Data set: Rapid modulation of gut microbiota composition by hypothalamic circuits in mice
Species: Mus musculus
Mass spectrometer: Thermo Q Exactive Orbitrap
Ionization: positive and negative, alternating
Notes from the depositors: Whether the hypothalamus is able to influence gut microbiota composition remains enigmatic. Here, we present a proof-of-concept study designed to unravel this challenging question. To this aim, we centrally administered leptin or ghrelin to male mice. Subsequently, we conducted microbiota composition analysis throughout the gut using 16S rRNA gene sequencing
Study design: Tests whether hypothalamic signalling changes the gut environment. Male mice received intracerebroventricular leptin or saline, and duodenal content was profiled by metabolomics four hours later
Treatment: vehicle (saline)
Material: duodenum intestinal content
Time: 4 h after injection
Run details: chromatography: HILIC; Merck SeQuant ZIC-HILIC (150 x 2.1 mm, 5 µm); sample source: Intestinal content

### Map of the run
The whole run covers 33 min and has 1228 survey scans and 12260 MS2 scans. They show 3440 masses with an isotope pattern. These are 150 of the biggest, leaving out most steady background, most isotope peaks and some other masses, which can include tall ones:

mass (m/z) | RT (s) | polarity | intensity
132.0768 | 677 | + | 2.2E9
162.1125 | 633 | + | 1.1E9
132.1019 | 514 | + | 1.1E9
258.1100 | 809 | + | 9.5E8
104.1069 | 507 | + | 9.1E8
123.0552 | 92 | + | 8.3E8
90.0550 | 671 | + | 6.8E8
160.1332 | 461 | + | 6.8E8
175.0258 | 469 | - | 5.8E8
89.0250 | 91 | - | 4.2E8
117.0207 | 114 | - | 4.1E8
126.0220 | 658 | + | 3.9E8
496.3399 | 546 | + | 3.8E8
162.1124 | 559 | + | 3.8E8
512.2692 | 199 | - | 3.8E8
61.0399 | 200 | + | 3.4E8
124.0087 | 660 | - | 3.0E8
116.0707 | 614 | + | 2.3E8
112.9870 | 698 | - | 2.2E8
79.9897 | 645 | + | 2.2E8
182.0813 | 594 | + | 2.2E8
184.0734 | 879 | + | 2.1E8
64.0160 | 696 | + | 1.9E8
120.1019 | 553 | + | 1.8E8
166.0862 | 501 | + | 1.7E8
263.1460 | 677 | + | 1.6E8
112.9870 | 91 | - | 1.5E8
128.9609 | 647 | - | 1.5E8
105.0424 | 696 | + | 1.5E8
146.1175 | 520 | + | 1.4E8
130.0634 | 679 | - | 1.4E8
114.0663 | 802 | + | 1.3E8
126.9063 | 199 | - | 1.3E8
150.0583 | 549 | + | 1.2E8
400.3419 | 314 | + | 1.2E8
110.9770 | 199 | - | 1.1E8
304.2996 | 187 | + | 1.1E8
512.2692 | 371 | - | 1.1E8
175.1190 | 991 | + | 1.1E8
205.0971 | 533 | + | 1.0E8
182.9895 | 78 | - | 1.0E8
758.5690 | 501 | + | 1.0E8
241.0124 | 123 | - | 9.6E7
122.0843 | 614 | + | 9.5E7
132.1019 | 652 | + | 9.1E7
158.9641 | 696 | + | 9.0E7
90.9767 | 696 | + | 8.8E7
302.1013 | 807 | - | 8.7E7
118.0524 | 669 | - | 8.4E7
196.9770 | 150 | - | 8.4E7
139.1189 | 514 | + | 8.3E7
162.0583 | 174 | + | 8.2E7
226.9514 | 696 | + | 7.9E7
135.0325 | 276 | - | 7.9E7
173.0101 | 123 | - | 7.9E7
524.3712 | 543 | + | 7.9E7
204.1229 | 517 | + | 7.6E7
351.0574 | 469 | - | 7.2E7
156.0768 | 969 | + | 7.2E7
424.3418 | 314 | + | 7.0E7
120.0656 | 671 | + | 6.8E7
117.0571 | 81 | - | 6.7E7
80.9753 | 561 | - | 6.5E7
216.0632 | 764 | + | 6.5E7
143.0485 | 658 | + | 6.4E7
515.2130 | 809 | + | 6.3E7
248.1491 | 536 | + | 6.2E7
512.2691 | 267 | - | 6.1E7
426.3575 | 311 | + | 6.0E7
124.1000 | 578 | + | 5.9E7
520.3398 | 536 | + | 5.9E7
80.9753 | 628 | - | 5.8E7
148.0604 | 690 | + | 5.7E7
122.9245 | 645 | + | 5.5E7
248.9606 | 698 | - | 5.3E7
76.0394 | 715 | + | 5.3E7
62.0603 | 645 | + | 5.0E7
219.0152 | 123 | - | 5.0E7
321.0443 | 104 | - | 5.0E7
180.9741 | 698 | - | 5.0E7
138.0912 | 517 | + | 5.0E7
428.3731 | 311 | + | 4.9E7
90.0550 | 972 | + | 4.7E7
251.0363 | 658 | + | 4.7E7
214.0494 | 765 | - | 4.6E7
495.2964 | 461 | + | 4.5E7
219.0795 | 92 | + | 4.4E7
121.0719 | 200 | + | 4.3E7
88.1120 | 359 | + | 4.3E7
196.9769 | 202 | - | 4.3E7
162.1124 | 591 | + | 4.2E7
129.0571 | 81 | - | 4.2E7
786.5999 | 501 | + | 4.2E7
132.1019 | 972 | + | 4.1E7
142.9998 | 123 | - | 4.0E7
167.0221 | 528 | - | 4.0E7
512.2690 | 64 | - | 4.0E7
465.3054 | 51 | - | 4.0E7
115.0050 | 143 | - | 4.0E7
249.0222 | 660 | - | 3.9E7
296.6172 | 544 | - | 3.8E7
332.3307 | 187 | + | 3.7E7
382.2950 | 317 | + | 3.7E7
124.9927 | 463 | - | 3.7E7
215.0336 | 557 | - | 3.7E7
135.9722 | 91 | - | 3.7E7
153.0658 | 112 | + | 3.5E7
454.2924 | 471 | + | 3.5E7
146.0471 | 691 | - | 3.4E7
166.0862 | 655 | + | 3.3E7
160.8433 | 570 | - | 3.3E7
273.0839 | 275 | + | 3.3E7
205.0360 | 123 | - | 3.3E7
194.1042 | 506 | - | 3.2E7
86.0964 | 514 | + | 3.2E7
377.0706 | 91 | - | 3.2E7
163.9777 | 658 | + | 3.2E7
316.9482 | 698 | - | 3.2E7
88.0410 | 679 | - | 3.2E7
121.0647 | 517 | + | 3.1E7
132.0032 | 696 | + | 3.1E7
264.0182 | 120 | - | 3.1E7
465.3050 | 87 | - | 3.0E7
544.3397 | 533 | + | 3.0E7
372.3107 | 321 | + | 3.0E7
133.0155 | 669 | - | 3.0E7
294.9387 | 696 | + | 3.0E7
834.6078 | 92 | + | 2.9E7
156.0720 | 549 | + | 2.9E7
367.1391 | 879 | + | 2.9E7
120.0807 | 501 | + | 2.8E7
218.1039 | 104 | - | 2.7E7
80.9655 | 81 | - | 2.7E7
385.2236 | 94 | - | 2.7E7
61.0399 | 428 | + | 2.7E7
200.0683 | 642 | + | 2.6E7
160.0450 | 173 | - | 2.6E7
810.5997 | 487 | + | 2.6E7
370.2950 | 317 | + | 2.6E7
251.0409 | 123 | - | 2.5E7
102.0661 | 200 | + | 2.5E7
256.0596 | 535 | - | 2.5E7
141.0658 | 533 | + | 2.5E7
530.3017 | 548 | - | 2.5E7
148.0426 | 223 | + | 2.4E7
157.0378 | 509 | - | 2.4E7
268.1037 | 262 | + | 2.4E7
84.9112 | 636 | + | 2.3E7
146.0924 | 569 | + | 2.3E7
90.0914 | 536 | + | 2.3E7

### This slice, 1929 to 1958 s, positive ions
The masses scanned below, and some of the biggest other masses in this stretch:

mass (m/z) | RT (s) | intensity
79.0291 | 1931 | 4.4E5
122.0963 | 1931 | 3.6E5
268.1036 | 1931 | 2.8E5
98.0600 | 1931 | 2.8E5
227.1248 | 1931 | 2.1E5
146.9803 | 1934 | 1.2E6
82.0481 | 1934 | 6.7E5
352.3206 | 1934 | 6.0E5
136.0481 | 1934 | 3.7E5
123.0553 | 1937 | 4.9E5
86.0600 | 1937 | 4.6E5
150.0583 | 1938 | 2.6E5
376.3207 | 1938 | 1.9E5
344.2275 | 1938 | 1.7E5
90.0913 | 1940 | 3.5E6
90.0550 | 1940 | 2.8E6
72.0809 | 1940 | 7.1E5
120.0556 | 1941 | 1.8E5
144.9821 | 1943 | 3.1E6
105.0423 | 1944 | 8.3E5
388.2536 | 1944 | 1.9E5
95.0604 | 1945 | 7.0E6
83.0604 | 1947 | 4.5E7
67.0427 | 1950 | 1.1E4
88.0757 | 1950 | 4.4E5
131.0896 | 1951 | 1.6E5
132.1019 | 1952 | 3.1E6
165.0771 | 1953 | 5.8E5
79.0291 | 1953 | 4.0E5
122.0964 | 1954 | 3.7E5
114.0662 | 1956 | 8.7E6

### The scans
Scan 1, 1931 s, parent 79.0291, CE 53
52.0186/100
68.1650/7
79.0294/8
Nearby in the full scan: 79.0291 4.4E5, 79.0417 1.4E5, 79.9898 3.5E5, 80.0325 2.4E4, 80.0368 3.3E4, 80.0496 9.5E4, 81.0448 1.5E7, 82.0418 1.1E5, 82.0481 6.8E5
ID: Likely formula C4H2N2 ([M+H]+, ion C4H3N2+). This scan alone may not settle the call.
Fragment ions: m/z 79.0294 precursor | m/z 52.0186 C3H2N+ (loss of HCN)

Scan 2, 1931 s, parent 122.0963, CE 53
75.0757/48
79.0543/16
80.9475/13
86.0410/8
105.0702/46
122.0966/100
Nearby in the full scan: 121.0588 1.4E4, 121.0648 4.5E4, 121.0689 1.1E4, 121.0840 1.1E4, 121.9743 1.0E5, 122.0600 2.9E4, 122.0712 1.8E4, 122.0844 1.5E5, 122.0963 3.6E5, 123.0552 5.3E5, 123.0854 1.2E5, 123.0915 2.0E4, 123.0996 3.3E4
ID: Composition C8H12N+; not identified further.

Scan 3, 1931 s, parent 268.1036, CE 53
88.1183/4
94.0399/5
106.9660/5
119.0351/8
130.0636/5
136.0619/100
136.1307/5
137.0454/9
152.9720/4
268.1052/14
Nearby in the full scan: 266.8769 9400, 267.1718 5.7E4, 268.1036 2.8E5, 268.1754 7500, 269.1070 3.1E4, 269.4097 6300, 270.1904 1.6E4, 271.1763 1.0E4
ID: [M+H]+ of C10H13N5O4, probably Adenosine, Nc1ncnc2c1ncn2C1OC(CO)C(O)C1O. Likely class: Purine nucleosides.
Ranked candidates for C10H13N5O4 [M+H]+: 83% Adenosine, Nc1ncnc2c1ncn2C1OC(CO)C(O)C1O | 17% something else
Fragment ions: m/z 268.1052 precursor | m/z 137.0454 C5H5N4O+ | m/z 136.0619 C5H6N5+ protonated adenine | m/z 119.0351 C5H3N4+ | m/z 94.0399 C4H4N3+

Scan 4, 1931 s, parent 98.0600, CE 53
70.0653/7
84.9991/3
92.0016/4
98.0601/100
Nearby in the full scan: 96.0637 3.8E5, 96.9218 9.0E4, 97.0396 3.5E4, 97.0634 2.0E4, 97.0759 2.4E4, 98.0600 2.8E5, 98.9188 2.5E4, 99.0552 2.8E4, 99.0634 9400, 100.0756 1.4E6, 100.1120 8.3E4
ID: Best ion formula, uncertain: C5H8NO+.

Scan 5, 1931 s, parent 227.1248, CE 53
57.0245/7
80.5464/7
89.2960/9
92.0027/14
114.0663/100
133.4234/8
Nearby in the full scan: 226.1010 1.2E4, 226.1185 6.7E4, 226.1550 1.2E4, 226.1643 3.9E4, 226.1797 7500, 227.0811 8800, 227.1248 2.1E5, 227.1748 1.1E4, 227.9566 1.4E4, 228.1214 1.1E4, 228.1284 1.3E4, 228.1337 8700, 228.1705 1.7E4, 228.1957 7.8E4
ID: Composition C8H15N6O2+; not identified further. This scan alone may not settle the call.
Fragment ions: m/z 114.0663 C4H8N3O+

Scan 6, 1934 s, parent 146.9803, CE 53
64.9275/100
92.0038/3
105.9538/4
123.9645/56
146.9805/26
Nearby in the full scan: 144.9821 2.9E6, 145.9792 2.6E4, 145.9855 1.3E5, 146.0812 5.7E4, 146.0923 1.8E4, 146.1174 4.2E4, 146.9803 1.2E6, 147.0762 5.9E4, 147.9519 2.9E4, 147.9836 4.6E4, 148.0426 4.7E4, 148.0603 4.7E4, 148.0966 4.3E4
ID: Likely inorganic or metal-containing ion.

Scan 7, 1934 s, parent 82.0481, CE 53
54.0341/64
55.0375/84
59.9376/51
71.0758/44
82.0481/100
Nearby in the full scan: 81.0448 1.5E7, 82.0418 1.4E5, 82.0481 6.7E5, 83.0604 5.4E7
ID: Composition C4H5N2+; not identified further. The selected precursor is its M+1 isotope peak.

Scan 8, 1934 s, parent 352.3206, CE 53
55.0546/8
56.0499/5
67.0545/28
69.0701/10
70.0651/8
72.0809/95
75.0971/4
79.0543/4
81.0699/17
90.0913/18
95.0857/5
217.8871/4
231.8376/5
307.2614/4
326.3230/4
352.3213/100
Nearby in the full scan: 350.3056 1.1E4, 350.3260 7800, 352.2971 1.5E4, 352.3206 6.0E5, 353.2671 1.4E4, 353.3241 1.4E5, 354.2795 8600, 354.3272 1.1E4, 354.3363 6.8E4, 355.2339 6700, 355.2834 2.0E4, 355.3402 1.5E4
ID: [M+H]+ of C22H41NO2; a weak lead is 2-(dimethylamino)ethyl (9Z,12Z)-octadeca-9,12-dienoate, CCCCCC=CCC=CCCCCCCCC(=O)OCCN(C)C or something close to it. Likely class: Fatty Acyls.
Fragment ions: m/z 352.3213 precursor | m/z 95.0857 C7H11+ | m/z 90.0913 C4H12NO+ | m/z 81.0699 C6H9+ | m/z 79.0543 C6H7+ | m/z 72.0809 C4H10N+ | m/z 70.0651 C4H8N+ | m/z 69.0701 C5H9+ | m/z 67.0545 C5H7+ | m/z 56.0499 C3H6N+ | m/z 55.0546 C4H7+

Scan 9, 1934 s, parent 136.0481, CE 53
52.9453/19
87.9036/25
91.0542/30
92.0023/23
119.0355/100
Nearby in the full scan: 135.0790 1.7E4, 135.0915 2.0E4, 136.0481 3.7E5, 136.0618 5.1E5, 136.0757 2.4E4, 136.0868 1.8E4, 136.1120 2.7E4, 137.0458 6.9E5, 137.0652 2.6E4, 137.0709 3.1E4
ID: Composition C4H7N3NaO+; not identified further. This ion alone may not settle the call. The spectrum may be mixed.

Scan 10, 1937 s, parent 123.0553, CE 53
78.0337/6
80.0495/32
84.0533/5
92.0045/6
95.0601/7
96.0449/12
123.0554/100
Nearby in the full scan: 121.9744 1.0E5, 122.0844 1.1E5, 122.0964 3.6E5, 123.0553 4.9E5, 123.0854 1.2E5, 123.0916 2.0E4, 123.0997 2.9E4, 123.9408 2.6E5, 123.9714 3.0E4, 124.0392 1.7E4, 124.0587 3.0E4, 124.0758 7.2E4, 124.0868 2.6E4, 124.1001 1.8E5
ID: Tentatively Nicotinamide, NC(=O)c1cccnc1 (C6H6N2O, [M+H]+). Likely class: Pyridines and derivatives.
Ranked candidates for C6H6N2O [M+H]+: 61% Nicotinamide, NC(=O)c1cccnc1 | 39% something else
Fragment ions: m/z 123.0554 precursor | m/z 96.0449 C5H6NO+ (loss of HCN) | m/z 95.0601 C5H7N2+ (loss of CO) | m/z 80.0495 C5H6N+ (loss of HNCO) | m/z 78.0337 C5H4N+ (loss of CH3NO)

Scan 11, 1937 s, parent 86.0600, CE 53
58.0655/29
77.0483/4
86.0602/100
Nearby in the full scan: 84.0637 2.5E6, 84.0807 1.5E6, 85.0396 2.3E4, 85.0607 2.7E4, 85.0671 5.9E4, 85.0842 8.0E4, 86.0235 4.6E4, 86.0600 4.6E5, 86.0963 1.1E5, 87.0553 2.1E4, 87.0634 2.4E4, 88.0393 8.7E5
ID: Likely formula C4H7NO ([M+H]+, ion C4H8NO+). This scan alone may not settle the call.
Fragment ions: m/z 86.0602 precursor | m/z 58.0655 C3H8N+ (loss of CO)

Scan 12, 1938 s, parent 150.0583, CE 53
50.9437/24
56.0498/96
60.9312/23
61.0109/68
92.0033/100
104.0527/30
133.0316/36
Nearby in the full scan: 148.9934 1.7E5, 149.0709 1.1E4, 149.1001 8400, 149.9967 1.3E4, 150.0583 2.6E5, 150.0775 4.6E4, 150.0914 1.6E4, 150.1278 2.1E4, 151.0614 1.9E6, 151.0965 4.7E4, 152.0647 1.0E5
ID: Precursor loses NH3 to 133.0316, CH2O2 to 104.0527. Small ions: 56.0498 C3H6N+.

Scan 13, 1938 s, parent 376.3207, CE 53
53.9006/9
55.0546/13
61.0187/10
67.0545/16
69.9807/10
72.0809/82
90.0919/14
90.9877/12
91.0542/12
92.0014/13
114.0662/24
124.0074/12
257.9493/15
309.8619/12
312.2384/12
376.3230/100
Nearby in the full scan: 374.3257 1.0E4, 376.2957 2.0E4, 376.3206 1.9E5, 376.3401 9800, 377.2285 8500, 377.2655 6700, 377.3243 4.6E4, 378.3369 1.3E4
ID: Best ion formula, uncertain: C24H42NO2+.
Ranked candidates for C24H41NO2 [M+H]+: 13% N-(4-hydroxybutyl)icosa-5,8,11,14-tetraenamide, CCCCCC=CCC=CCC=CCC=CCCCC(=O)NCCCCO | 5% N-Ethyl N-(2-hydroxy-ethyl) arachidonoyl amine, CCCCCC=CCC=CCC=CCC=CCCCC(=O)N(CC)CCO | 82% something else
Fragment ions: m/z 376.3230 precursor | m/z 91.0542 C7H7+ | m/z 90.0919 C4H12NO+ | m/z 72.0809 C4H10N+ | m/z 67.0545 C5H7+ | m/z 55.0546 C4H7+

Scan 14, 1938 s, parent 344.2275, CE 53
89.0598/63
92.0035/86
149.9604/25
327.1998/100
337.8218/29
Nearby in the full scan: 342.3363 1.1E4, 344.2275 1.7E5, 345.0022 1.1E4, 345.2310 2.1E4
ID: Best ion formula, uncertain: C14H34NO8+.

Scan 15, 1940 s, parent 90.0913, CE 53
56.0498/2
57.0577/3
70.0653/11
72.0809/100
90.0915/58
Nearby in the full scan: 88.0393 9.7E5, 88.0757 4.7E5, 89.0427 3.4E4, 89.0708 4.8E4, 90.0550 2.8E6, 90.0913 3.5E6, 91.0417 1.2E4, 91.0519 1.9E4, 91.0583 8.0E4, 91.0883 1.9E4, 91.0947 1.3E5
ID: [M+H]+ of C4H11NO, probably Dimethylethanolamine, CN(C)CCO. Likely class: Organonitrogen compounds.
Ranked candidates for C4H11NO [M+H]+: 77% Dimethylethanolamine, CN(C)CCO | 23% something else
Fragment ions: m/z 90.0915 precursor | m/z 72.0809 C4H10N+ (loss of H2O)

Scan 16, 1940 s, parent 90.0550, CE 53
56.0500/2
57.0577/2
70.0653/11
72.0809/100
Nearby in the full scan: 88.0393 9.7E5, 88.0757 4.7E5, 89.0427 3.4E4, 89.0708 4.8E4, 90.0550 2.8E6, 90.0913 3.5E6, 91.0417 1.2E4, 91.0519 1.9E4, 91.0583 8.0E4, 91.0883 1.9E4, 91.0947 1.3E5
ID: Composition C3H8NO2+; not identified further. Much of the strong signal is not assigned to this ion. The spectrum may be mixed.

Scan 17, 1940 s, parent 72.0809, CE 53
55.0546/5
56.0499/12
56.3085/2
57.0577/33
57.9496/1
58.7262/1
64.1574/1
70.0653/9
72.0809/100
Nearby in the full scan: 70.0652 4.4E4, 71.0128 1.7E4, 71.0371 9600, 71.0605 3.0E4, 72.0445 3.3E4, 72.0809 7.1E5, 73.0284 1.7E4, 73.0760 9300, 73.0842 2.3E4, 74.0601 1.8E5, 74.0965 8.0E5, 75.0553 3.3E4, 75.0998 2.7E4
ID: Composition C4H10N+; not identified further.
Fragment ions: m/z 72.0809 precursor | m/z 56.0499 C3H6N+ (loss of CH4) | m/z 55.0546 C4H7+ (loss of NH3)

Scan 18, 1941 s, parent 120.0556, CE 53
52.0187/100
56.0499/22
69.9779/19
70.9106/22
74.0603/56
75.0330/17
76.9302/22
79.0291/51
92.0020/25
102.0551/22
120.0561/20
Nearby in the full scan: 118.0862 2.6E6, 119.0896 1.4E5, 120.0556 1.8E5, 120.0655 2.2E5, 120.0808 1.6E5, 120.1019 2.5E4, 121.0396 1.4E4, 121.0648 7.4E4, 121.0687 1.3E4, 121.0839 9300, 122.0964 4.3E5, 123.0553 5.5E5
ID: Composition C6H6N3+; not identified further. This scan alone may not settle the call. The spectrum may be mixed.

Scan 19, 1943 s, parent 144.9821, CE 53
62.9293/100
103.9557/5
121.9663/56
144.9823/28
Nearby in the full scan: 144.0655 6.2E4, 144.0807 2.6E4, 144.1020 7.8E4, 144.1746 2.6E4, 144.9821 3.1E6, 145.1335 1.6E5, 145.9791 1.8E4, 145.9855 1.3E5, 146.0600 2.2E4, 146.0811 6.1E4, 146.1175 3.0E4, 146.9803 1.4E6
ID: Likely inorganic or metal-containing ion.

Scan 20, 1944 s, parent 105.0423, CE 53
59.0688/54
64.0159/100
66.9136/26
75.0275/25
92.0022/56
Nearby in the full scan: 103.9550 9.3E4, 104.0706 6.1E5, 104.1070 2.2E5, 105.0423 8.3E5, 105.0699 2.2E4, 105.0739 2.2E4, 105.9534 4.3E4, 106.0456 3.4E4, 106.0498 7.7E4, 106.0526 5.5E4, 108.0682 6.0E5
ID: Best ion formula, uncertain: C4H6N2Na+.

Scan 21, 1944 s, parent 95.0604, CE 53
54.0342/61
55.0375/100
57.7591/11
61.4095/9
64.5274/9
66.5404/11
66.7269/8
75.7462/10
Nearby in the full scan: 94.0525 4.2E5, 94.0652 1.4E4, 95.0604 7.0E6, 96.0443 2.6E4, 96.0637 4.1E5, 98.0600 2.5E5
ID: Composition C5H7N2+; not identified further. Much of the strong signal is not assigned to this ion.

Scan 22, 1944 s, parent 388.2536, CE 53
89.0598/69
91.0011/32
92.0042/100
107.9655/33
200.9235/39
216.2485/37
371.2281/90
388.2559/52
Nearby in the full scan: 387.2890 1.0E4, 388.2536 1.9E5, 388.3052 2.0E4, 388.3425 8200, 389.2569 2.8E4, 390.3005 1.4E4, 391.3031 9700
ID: Best ion formula, uncertain: C16H38NO9+. This scan alone may not settle the call.

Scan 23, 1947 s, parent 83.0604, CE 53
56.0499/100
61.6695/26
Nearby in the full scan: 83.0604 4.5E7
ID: Likely formula C4H6N2 ([M+H]+, ion C4H7N2+). This scan alone may not settle the call.
Ranked candidates for C4H6N2 [M+H]+: 33% Fomepizole, Cc1cn[nH]c1 | 7% 1-Methylimidazole, Cn1ccnc1 | 3% 4-methylimidazole, Cc1cnc[nH]1 | 57% something else
Fragment ions: m/z 56.0499 C3H6N+ (loss of HCN)

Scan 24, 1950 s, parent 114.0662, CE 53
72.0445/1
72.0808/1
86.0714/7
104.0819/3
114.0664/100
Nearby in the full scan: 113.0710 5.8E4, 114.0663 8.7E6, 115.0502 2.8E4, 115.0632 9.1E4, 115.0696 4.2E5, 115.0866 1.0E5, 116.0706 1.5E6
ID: [M+H]+ of C4H7N3O, probably Creatinine, CN1CC(=O)NC1=N.
Ranked candidates: 71% Creatinine, CN1CC(=O)NC1=N as [M+H]+ | 5% Creatine, CN(CC(=O)O)C(=N)N as [M+H-H2O]+ | 24% something else
Fragment ions: m/z 114.0664 precursor | m/z 86.0714 C3H8N3+ (loss of CO) | m/z 72.0445 C3H6NO+ (loss of CH2N2)

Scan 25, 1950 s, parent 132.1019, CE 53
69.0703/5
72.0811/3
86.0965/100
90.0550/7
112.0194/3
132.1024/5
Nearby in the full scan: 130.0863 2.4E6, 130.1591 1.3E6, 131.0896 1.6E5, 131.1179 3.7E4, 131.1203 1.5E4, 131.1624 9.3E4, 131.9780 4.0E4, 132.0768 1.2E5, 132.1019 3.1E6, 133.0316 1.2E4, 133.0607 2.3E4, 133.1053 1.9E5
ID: [M+H]+ of C6H13NO2; a weak lead is Leucine, CC(C)CC(N)C(=O)O or something close to it. Likely class: Carboxylic acids and derivatives.
Ranked candidates for C6H13NO2 [M+H]+: 39% Leucine, CC(C)CC(N)C(=O)O | 10% Isoleucine, CCC(C)C(N)C(=O)O | 51% something else
Fragment ions: m/z 132.1024 precursor | m/z 90.0550 C3H8NO2+ (loss of C3H6) | m/z 86.0965 C5H12N+ (loss of CH2O2) | m/z 69.0703 C5H9+ (loss of CH5NO2)

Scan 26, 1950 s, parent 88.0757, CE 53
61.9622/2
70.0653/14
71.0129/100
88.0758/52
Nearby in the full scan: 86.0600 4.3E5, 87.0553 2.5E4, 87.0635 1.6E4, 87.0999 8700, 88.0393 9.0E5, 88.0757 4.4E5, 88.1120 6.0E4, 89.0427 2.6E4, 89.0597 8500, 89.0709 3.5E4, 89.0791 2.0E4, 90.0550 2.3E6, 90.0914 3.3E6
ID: Likely formula C4H9NO ([M+H]+, ion C4H10NO+). Much of the strong signal is not assigned to this ion. The spectrum may be mixed.

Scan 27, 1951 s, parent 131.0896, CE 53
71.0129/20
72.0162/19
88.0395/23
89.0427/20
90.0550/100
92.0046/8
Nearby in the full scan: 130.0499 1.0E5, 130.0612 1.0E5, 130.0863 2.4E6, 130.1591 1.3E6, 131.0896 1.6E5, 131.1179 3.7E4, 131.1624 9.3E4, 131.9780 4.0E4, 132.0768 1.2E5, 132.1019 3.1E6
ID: Likely formula C6H11NO2 ([M+H]+, ion C6H12NO2+). The selected precursor is its M+1 isotope peak. The spectrum may be mixed.

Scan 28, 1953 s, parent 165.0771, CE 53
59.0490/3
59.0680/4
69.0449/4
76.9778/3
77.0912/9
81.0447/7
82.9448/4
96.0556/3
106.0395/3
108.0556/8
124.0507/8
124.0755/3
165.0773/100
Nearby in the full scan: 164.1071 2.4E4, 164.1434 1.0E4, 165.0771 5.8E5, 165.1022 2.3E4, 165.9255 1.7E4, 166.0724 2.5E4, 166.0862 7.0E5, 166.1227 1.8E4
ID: Best ion formula, uncertain: C7H9N4O+.
Fragment ions: m/z 165.0773 precursor | m/z 124.0755 C5H8N4+• | m/z 124.0507 C5H6N3O+ (loss of C2H3N) | m/z 108.0556 C5H6N3+ (loss of C2H3NO) | m/z 106.0395 C5H4N3+ (loss of C2H5NO) | m/z 96.0556 C4H6N3+ (loss of C3H3NO) | m/z 81.0447 C4H5N2+ (loss of C3H4N2O) | m/z 69.0449 C3H5N2+ (loss of C4H4N2O) | m/z 59.0490 C3H7O+

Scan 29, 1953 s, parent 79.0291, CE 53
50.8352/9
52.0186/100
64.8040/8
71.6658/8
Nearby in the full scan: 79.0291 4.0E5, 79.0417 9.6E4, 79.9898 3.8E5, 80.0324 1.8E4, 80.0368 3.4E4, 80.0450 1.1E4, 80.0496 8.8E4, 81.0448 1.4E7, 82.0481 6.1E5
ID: Likely formula C4H2N2 ([M+H]+, ion C4H3N2+). This scan alone may not settle the call.
Fragment ions: m/z 52.0186 C3H2N+ (loss of HCN)

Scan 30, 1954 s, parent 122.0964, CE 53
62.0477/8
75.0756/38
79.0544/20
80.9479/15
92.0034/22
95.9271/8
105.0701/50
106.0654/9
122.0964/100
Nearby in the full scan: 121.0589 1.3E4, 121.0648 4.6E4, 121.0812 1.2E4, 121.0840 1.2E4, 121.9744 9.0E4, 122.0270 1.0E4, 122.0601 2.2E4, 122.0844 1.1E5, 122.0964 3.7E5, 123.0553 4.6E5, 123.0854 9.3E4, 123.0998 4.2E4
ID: Tentatively Phenethylamine, NCCc1ccccc1 (C8H11N, [M+H]+).

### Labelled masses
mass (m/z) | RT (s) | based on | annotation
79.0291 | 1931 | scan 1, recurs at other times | probably C4H2N2 [M+H]+ (perhaps background, or a peak's tail)
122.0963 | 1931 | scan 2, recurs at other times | probably C8H12N+ (perhaps background, or a peak's tail)
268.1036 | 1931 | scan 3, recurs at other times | likely Adenosine, C10H13N5O4 [M+H]+ (perhaps background, or a peak's tail)
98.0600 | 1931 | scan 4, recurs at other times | tentatively C5H8NO+ (perhaps background, or a peak's tail)
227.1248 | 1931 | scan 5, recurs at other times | probably C8H15N6O2+ (perhaps background, or a peak's tail)
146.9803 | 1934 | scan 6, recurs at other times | probably an inorganic or metal-containing ion (perhaps background, or a peak's tail)
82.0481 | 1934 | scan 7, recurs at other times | perhaps an isotope peak of C4H5N2+ (perhaps background, or a peak's tail)
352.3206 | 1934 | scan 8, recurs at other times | tentatively 2-(dimethylamino)ethyl (9Z,12Z)-octadeca-9,12-dienoate or an isomer, C22H41NO2 [M+H]+ (perhaps background, or a peak's tail)
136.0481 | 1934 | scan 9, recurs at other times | probably C4H7N3NaO+ (the spectrum may be mixed) (perhaps background, or a peak's tail)
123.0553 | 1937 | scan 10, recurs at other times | tentatively Nicotinamide, C6H6N2O [M+H]+ (perhaps background, or a peak's tail)
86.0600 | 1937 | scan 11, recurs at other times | probably C4H7NO [M+H]+ (perhaps background, or a peak's tail)
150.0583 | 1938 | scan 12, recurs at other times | no label (perhaps background, or a peak's tail)
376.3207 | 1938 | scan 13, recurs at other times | tentatively C24H42NO2+ (perhaps background, or a peak's tail)
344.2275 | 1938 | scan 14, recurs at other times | tentatively C14H34NO8+ (perhaps background, or a peak's tail)
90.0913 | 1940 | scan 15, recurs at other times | likely Dimethylethanolamine, C4H11NO [M+H]+ (perhaps background, or a peak's tail)
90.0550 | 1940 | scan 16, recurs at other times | probably C3H8NO2+ (the spectrum may be mixed) (perhaps background, or a peak's tail)
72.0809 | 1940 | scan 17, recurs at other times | C4H10N+ (perhaps background, or a peak's tail)
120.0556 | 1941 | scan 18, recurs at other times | probably C6H6N3+ (the spectrum may be mixed) (perhaps background, or a peak's tail)
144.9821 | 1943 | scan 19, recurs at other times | probably an inorganic or metal-containing ion (perhaps background, or a peak's tail)
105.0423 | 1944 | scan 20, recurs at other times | tentatively C4H6N2Na+ (perhaps background, or a peak's tail)
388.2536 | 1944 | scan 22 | tentatively C16H38NO9+
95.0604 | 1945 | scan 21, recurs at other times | probably C5H7N2+ (the spectrum may be mixed) (perhaps background, or a peak's tail)
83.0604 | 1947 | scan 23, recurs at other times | probably C4H6N2 [M+H]+ (perhaps background, or a peak's tail)
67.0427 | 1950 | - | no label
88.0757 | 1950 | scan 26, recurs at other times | probably C4H9NO [M+H]+ (the spectrum may be mixed) (perhaps background, or a peak's tail)
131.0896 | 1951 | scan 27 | perhaps an isotope peak of C6H12NO2+
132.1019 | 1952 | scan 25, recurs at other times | tentatively Leucine or an isomer, C6H13NO2 [M+H]+ (perhaps background, or a peak's tail)
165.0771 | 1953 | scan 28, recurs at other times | tentatively C7H9N4O+ (perhaps background, or a peak's tail)
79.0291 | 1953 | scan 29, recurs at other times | probably C4H2N2 [M+H]+ (perhaps background, or a peak's tail)
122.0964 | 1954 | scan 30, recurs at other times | tentatively Phenethylamine, C8H11N [M+H]+ (perhaps background, or a peak's tail)
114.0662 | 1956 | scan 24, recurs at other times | likely Creatinine, C4H7N3O [M+H]+ (perhaps background, or a peak's tail)